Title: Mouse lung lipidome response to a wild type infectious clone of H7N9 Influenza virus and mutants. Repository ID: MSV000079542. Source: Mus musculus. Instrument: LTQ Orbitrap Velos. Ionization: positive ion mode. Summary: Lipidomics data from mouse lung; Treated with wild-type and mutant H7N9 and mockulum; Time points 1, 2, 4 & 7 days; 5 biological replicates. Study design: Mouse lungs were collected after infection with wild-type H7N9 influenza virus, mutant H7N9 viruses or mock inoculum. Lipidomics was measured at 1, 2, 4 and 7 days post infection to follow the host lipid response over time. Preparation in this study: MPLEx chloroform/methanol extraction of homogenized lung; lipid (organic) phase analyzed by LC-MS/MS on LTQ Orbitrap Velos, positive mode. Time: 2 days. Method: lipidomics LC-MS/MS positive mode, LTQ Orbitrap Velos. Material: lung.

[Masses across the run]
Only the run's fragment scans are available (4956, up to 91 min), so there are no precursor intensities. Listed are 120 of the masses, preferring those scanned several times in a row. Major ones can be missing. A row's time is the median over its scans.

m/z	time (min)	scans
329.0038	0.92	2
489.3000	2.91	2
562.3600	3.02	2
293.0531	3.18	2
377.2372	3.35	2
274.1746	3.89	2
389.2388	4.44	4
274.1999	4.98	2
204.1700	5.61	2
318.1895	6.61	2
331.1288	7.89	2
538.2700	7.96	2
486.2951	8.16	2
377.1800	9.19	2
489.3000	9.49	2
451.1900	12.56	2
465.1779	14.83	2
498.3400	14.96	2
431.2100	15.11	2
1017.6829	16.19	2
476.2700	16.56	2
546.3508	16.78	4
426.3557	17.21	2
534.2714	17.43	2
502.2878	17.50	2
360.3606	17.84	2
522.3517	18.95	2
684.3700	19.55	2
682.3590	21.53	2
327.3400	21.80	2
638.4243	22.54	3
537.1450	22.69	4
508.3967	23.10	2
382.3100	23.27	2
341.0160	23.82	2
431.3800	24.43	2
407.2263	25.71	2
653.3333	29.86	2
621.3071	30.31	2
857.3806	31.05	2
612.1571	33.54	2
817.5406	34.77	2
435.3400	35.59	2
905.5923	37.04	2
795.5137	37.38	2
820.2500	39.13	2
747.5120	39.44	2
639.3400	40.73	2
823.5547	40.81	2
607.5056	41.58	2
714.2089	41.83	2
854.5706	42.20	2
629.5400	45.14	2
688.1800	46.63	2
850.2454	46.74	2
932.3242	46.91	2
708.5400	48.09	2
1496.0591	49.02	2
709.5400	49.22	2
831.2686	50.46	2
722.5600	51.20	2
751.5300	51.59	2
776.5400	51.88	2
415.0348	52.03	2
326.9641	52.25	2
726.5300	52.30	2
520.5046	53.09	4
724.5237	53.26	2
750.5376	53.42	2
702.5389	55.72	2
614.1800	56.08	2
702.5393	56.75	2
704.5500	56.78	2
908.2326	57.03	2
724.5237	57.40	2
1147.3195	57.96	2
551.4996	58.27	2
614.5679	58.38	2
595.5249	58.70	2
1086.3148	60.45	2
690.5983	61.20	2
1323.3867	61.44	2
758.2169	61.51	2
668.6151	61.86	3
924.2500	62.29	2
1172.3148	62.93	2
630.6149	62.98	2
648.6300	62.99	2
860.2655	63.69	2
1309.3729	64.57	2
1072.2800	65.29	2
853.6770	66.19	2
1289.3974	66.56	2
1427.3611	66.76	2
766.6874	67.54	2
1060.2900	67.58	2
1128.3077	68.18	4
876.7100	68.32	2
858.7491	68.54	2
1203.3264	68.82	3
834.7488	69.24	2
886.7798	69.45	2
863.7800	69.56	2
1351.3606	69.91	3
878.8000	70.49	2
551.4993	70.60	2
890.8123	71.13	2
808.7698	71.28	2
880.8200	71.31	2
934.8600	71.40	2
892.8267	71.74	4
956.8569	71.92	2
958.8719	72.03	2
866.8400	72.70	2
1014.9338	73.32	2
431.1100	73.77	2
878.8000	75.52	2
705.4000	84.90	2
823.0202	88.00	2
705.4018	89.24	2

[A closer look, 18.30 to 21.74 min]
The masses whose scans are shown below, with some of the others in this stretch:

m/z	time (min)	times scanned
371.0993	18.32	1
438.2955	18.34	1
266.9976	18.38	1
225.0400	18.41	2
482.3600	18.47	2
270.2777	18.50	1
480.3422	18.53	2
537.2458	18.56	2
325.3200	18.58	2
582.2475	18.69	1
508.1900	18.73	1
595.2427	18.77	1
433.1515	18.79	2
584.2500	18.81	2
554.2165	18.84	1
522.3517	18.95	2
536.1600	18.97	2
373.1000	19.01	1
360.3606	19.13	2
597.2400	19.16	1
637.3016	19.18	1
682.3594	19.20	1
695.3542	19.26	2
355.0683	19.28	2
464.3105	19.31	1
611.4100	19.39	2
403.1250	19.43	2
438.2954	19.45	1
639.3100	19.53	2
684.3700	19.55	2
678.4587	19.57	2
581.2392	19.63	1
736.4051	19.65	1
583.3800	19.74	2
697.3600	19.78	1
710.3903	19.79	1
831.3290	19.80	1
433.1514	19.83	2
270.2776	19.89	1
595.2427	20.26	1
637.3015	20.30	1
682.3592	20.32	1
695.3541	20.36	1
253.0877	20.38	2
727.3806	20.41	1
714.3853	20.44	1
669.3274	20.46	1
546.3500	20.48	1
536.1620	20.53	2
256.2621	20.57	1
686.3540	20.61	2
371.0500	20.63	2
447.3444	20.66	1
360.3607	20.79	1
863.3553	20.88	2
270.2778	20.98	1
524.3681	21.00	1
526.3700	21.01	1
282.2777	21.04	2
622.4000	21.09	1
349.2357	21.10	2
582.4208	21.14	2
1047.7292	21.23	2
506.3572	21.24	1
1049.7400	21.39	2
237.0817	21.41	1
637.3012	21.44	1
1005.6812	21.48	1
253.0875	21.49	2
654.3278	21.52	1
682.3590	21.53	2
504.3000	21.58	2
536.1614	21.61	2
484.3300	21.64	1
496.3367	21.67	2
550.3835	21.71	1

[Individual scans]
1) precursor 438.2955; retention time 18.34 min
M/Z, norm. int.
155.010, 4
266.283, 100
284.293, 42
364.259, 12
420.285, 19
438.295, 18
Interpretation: LPE O-16:1, C21H44NO6P, [M+H]+ (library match). The chain is known only by its carbons and double bonds. (ether lysophosphatidylethanolamine).
Peak assignments:
438.295 C21H45NO6P+ (precursor)
420.285 C21H43NO5P+
364.259 C18H39NO4P+
284.293 C18H38NO+
266.283 C18H36N+
155.010 C3H8O5P+

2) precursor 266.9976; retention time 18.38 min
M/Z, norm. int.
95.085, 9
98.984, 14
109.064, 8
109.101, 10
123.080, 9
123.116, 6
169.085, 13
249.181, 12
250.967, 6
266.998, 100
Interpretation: No formula scored well. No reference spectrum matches.

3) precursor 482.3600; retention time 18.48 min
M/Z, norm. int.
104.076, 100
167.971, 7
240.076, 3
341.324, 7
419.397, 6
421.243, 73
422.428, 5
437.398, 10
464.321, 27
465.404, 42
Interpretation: Ion formula C24H53NO6P+; adduct and structure open. A better scan would help confirm this. Some main peaks are unassigned, so the spectrum may be mixed.

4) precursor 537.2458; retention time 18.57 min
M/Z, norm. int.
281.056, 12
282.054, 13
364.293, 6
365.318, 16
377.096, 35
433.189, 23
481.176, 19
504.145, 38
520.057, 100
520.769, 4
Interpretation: Likely siloxane background ion. A better scan would help confirm this. (p = 0.93)

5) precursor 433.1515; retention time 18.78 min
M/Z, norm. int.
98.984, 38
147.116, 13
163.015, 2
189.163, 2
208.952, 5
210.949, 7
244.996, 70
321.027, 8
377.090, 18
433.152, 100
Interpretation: Losses from the precursor: C4H8 to 377.090. Fragments with one fitting formula: 147.116 C11H15+. No formula scored well. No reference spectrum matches.

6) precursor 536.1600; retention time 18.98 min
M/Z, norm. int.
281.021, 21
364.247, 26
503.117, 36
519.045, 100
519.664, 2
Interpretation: Likely siloxane background ion. A better scan would help confirm this. (p = 0.93)

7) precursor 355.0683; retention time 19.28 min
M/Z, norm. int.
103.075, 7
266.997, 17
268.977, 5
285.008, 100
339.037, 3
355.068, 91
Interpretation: Likely siloxane background ion. (p = 0.95)

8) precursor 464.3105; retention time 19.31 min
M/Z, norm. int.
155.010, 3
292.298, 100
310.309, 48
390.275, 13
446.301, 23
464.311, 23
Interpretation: [M+H]+ of LPE O-18:2, C23H46NO6P. (p = 0.95).
Peak assignments:
464.311 C23H47NO6P+ (precursor)
446.301 C23H45NO5P+
390.275 C20H41NO4P+
310.309 C20H40NO+
292.298 C20H38N+

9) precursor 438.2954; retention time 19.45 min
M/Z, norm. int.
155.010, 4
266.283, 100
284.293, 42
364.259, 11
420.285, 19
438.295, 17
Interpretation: C21H44NO6P, seen as [M+H]+: LPE O-16:1. Double-bond position and branching are not determined. Class: ether lysophosphatidylethanolamine.
Peak assignments:
438.295 C21H45NO6P+ (precursor)
420.285 C21H43NO5P+
364.259 C18H39NO4P+
284.293 C18H38NO+
266.283 C18H36N+
155.010 C3H8O5P+

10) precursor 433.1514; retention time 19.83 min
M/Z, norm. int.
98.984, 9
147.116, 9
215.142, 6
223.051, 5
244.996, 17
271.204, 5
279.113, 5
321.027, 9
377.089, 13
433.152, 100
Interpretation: Losses from the precursor: C4H8 to 377.089. Fragments with one fitting formula: 147.116 C11H15+. Formula candidates: C24H27NaO4P+, score 0.13. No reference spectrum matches.

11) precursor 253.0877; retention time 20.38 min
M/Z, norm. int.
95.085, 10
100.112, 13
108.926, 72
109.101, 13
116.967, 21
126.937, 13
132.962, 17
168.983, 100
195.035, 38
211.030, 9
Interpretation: Fragments with one fitting formula: 109.101 C8H13+, 95.085 C7H11+. No formula scored well. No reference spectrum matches.

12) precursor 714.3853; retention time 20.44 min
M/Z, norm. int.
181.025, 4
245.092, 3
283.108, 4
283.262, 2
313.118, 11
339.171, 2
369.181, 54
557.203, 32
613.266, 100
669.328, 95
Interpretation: Losses from the precursor: C2H7N to 669.328. Formula candidates: C45H52N3O5+, score 0.08. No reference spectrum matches.

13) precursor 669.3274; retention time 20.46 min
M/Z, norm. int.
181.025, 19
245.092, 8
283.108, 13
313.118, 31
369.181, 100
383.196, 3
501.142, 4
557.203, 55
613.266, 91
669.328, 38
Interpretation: Losses from the precursor: C4H8 to 613.266. Formula candidates: C41H46N2NaO5+, score 0.12. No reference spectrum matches.

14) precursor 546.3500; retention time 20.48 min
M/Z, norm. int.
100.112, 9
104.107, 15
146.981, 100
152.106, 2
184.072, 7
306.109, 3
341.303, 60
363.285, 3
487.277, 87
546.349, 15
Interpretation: Lipid LPC 18:0 (C26H54NO7P, [M+Na]+), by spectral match. Branching and the place of the chain on the backbone are not determined.
Peak assignments:
546.349 C26H54NNaO7P+ (precursor)
487.277 C23H45NaO7P+
341.303 C21H41O3+
146.981 C2H5NaO4P+
104.107 C5H14NO+
100.112 C6H14N+

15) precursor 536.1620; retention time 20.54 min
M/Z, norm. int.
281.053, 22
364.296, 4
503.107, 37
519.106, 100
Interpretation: Likely siloxane background ion. A better scan would help confirm this. (p = 0.93)

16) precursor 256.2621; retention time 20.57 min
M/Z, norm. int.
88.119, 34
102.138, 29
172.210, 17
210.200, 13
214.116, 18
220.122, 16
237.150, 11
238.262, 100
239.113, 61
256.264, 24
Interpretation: Best ion formula, uncertain: C16H34NO+. A better scan would help confirm this. Some main peaks are unassigned, so the spectrum may be mixed.

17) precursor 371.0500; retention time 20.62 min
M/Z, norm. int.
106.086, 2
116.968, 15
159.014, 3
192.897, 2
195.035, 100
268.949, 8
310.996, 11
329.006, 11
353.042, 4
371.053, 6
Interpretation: Likely metal adduct ion. A better scan would help confirm this. (p = 0.68)

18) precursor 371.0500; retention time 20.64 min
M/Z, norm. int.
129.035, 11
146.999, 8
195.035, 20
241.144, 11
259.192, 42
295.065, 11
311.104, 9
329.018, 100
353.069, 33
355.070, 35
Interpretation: Likely metal adduct ion. A better scan would help confirm this. (p = 0.58)

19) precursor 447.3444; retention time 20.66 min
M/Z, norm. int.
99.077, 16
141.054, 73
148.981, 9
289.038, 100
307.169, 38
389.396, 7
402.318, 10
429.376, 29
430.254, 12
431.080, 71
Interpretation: Best ion formula, uncertain: C28H47O4+. Some main peaks are unassigned, so the spectrum may be mixed.

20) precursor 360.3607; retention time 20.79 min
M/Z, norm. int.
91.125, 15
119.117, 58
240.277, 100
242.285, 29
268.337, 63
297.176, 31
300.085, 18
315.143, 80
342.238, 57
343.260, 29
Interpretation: Best ion formula, uncertain: C25H46N+. A better scan would help confirm this.

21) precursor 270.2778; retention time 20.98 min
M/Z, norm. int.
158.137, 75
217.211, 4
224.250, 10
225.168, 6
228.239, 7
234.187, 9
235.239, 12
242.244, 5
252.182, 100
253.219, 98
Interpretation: Best ion formula, uncertain: C17H36NO+. A better scan would help confirm this. Some main peaks are unassigned, so the spectrum may be mixed.

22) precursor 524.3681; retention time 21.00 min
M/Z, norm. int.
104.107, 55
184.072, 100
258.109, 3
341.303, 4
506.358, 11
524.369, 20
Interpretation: LPC 18:0, C26H54NO7P, [M+H]+; lysophosphatidylcholine by its class-specific fragments.
Peak assignments:
524.369 C26H55NO7P+ (precursor)
506.358 C26H53NO6P+
184.072 C5H15NO4P+
104.107 C5H14NO+

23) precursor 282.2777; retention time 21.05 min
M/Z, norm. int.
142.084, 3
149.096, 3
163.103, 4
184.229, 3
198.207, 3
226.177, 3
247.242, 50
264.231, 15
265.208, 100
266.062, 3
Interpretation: Best ion formula, uncertain: C18H36NO+. Some main peaks are unassigned, so the spectrum may be mixed.

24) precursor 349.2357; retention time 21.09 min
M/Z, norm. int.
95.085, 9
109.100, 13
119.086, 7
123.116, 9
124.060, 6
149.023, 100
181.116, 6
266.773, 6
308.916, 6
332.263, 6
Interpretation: C21H33O4+; most likely C21H32O4 as [M+H]+. No structure assigned. (p = 0.80).
Peak assignments:
149.023 C8H5O3+
123.116 C9H15+
119.086 C9H11+
109.100 C8H13+
95.085 C7H11+

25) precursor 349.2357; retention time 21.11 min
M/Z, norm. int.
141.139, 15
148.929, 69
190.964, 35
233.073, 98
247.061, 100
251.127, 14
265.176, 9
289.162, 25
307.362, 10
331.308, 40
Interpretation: Ion formula C21H33O4+; adduct and structure open. A better scan would help confirm this. Some main peaks are unassigned, so the spectrum may be mixed.

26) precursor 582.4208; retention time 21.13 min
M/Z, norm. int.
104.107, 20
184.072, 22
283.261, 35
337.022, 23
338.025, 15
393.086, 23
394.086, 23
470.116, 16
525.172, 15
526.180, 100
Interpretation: Fragments with one fitting formula: 104.107 C5H14NO+. Possible markers: 104.107 (choline). No formula scored well. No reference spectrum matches.

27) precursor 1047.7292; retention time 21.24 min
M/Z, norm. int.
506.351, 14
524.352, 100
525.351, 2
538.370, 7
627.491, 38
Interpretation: Ion formula C52H109N2O14P2+; adduct and structure open. A better scan would help confirm this. Some main peaks are unassigned, so the spectrum may be mixed.

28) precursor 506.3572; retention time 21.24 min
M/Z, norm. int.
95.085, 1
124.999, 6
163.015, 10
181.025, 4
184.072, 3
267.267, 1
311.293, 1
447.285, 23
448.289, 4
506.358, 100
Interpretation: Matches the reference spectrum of LPC O-18:2: C26H52NO6P, ion [M+H]+.
Peak assignments:
506.358 C26H53NO6P+ (precursor)
447.285 C23H44O6P+
184.072 C5H15NO4P+
181.025 C5H10O5P+
163.015 C5H8O4P+
124.999 C2H6O4P+

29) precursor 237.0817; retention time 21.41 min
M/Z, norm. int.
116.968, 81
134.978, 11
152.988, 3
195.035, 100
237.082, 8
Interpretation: Likely inorganic or metal-containing ion. (p = 0.93)

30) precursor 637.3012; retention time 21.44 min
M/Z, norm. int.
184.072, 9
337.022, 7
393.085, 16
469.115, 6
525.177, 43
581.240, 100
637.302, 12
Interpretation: Losses from the precursor: C4H8 to 581.240. Formula candidates: C29H49O15+, score 0.66. The first would be C29H48O15 as [M+H]+. If C29H49O15+: peaks explained: 581.240 C25H41O15+, 525.177 C21H33O15+, 469.115 C17H25O15+, 393.085 C11H21O15+. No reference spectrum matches.

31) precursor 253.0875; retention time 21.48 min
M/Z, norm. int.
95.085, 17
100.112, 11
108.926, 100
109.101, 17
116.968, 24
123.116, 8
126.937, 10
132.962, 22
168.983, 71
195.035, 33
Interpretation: Fragments with one fitting formula: 123.116 C9H15+, 109.101 C8H13+, 95.085 C7H11+. No formula scored well. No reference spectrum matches.

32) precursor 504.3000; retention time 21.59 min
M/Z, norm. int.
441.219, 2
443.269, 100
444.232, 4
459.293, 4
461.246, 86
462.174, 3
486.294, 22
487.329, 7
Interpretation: Ion formula C23H48NNaO7P+; adduct and structure open. A better scan would help confirm this. Some main peaks are unassigned, so the spectrum may be mixed.

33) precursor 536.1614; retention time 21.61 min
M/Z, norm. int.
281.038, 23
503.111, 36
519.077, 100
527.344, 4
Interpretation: Likely siloxane background ion. A better scan would help confirm this. (p = 0.93)

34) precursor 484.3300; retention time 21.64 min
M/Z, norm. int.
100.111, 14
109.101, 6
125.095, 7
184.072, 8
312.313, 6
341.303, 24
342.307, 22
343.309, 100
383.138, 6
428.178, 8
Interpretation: Fragments with one fitting formula: 109.101 C8H13+, 100.111 C6H14N+. No formula scored well. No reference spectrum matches.

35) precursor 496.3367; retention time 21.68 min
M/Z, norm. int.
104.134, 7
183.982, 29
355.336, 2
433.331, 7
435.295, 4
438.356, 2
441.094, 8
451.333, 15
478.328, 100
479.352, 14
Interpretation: Ion formula C24H51NO7P+; adduct and structure open. (p = 0.97). Class: Glycerophospholipids. A better scan would help confirm this.
Peak assignments:
478.328 C24H49NO6P+

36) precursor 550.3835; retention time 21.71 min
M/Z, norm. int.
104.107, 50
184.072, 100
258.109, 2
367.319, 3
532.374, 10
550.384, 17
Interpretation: Lipid: LPC 20:1 (C28H56NO7P, [M+H]+).
Peak assignments:
550.384 C28H57NO7P+ (precursor)
532.374 C28H55NO6P+
184.072 C5H15NO4P+
104.107 C5H14NO+

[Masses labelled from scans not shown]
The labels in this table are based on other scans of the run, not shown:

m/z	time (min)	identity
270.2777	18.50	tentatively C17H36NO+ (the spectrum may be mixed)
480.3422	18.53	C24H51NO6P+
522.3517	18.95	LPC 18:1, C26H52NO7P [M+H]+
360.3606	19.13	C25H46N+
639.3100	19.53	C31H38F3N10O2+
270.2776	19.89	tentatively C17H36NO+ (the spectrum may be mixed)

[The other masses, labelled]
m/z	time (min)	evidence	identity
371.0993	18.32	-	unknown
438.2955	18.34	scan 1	putatively LPE O-16:1, C21H44NO6P [M+H]+
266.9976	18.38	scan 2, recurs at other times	unknown (perhaps background, or a peak's tail)
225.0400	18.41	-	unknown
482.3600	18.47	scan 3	probably C24H53NO6P+ (the spectrum may be mixed)
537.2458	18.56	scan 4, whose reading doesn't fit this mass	unknown
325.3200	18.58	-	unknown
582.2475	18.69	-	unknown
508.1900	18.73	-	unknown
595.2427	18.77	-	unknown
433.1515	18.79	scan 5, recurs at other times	unknown (perhaps background, or a peak's tail)
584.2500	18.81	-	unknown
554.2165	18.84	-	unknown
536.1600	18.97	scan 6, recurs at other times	probably a siloxane background ion (perhaps background, or a peak's tail)
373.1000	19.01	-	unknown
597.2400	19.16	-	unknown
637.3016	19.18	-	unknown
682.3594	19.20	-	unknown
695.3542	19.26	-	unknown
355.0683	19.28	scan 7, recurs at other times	probably a siloxane background ion (perhaps background, or a peak's tail)
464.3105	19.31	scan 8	LPE O-18:2, C23H46NO6P [M+H]+
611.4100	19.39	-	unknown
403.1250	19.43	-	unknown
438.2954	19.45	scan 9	putatively LPE O-16:1, C21H44NO6P [M+H]+
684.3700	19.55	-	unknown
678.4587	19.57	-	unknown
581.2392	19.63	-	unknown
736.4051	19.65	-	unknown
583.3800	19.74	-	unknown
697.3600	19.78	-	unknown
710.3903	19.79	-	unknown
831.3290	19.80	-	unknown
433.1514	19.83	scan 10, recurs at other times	unknown (perhaps background, or a peak's tail)
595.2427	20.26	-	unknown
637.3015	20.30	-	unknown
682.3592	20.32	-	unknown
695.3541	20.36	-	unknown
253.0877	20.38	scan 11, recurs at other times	unknown (perhaps background, or a peak's tail)
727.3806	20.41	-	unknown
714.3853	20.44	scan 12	unknown
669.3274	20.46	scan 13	unknown
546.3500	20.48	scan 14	putatively LPC 18:0, C26H54NO7P [M+Na]+
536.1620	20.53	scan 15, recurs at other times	probably a siloxane background ion (perhaps background, or a peak's tail)
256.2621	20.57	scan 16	tentatively C16H34NO+ (the spectrum may be mixed)
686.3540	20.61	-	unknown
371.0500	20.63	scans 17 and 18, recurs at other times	probably a metal adduct ion (perhaps background, or a peak's tail)
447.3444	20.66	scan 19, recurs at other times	tentatively C28H47O4+ (the spectrum may be mixed) (perhaps background, or a peak's tail)
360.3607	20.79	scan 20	tentatively C25H46N+
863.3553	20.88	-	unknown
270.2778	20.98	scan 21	tentatively C17H36NO+ (the spectrum may be mixed)
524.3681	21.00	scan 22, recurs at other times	LPC 18:0, C26H54NO7P [M+H]+ (perhaps background, or a peak's tail)
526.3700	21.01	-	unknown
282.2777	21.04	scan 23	tentatively C18H36NO+ (the spectrum may be mixed)
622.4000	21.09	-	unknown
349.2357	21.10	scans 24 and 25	probably C21H32O4 [M+H]+
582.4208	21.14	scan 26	unknown
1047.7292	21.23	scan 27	probably C52H109N2O14P2+ (the spectrum may be mixed)
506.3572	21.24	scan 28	putatively LPC O-18:2, C26H52NO6P [M+H]+
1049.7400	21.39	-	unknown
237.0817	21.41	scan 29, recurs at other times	probably an inorganic or metal-containing ion (perhaps background, or a peak's tail)
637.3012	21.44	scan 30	unknown
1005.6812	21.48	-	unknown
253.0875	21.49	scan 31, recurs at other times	unknown (perhaps background, or a peak's tail)
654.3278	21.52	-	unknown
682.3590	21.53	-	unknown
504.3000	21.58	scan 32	probably C23H48NNaO7P+ (the spectrum may be mixed)
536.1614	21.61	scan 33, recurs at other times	probably a siloxane background ion (perhaps background, or a peak's tail)
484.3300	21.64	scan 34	unknown
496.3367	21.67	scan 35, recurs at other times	probably C24H51NO7P+ (perhaps background, or a peak's tail)
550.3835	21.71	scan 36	LPC 20:1, C28H56NO7P [M+H]+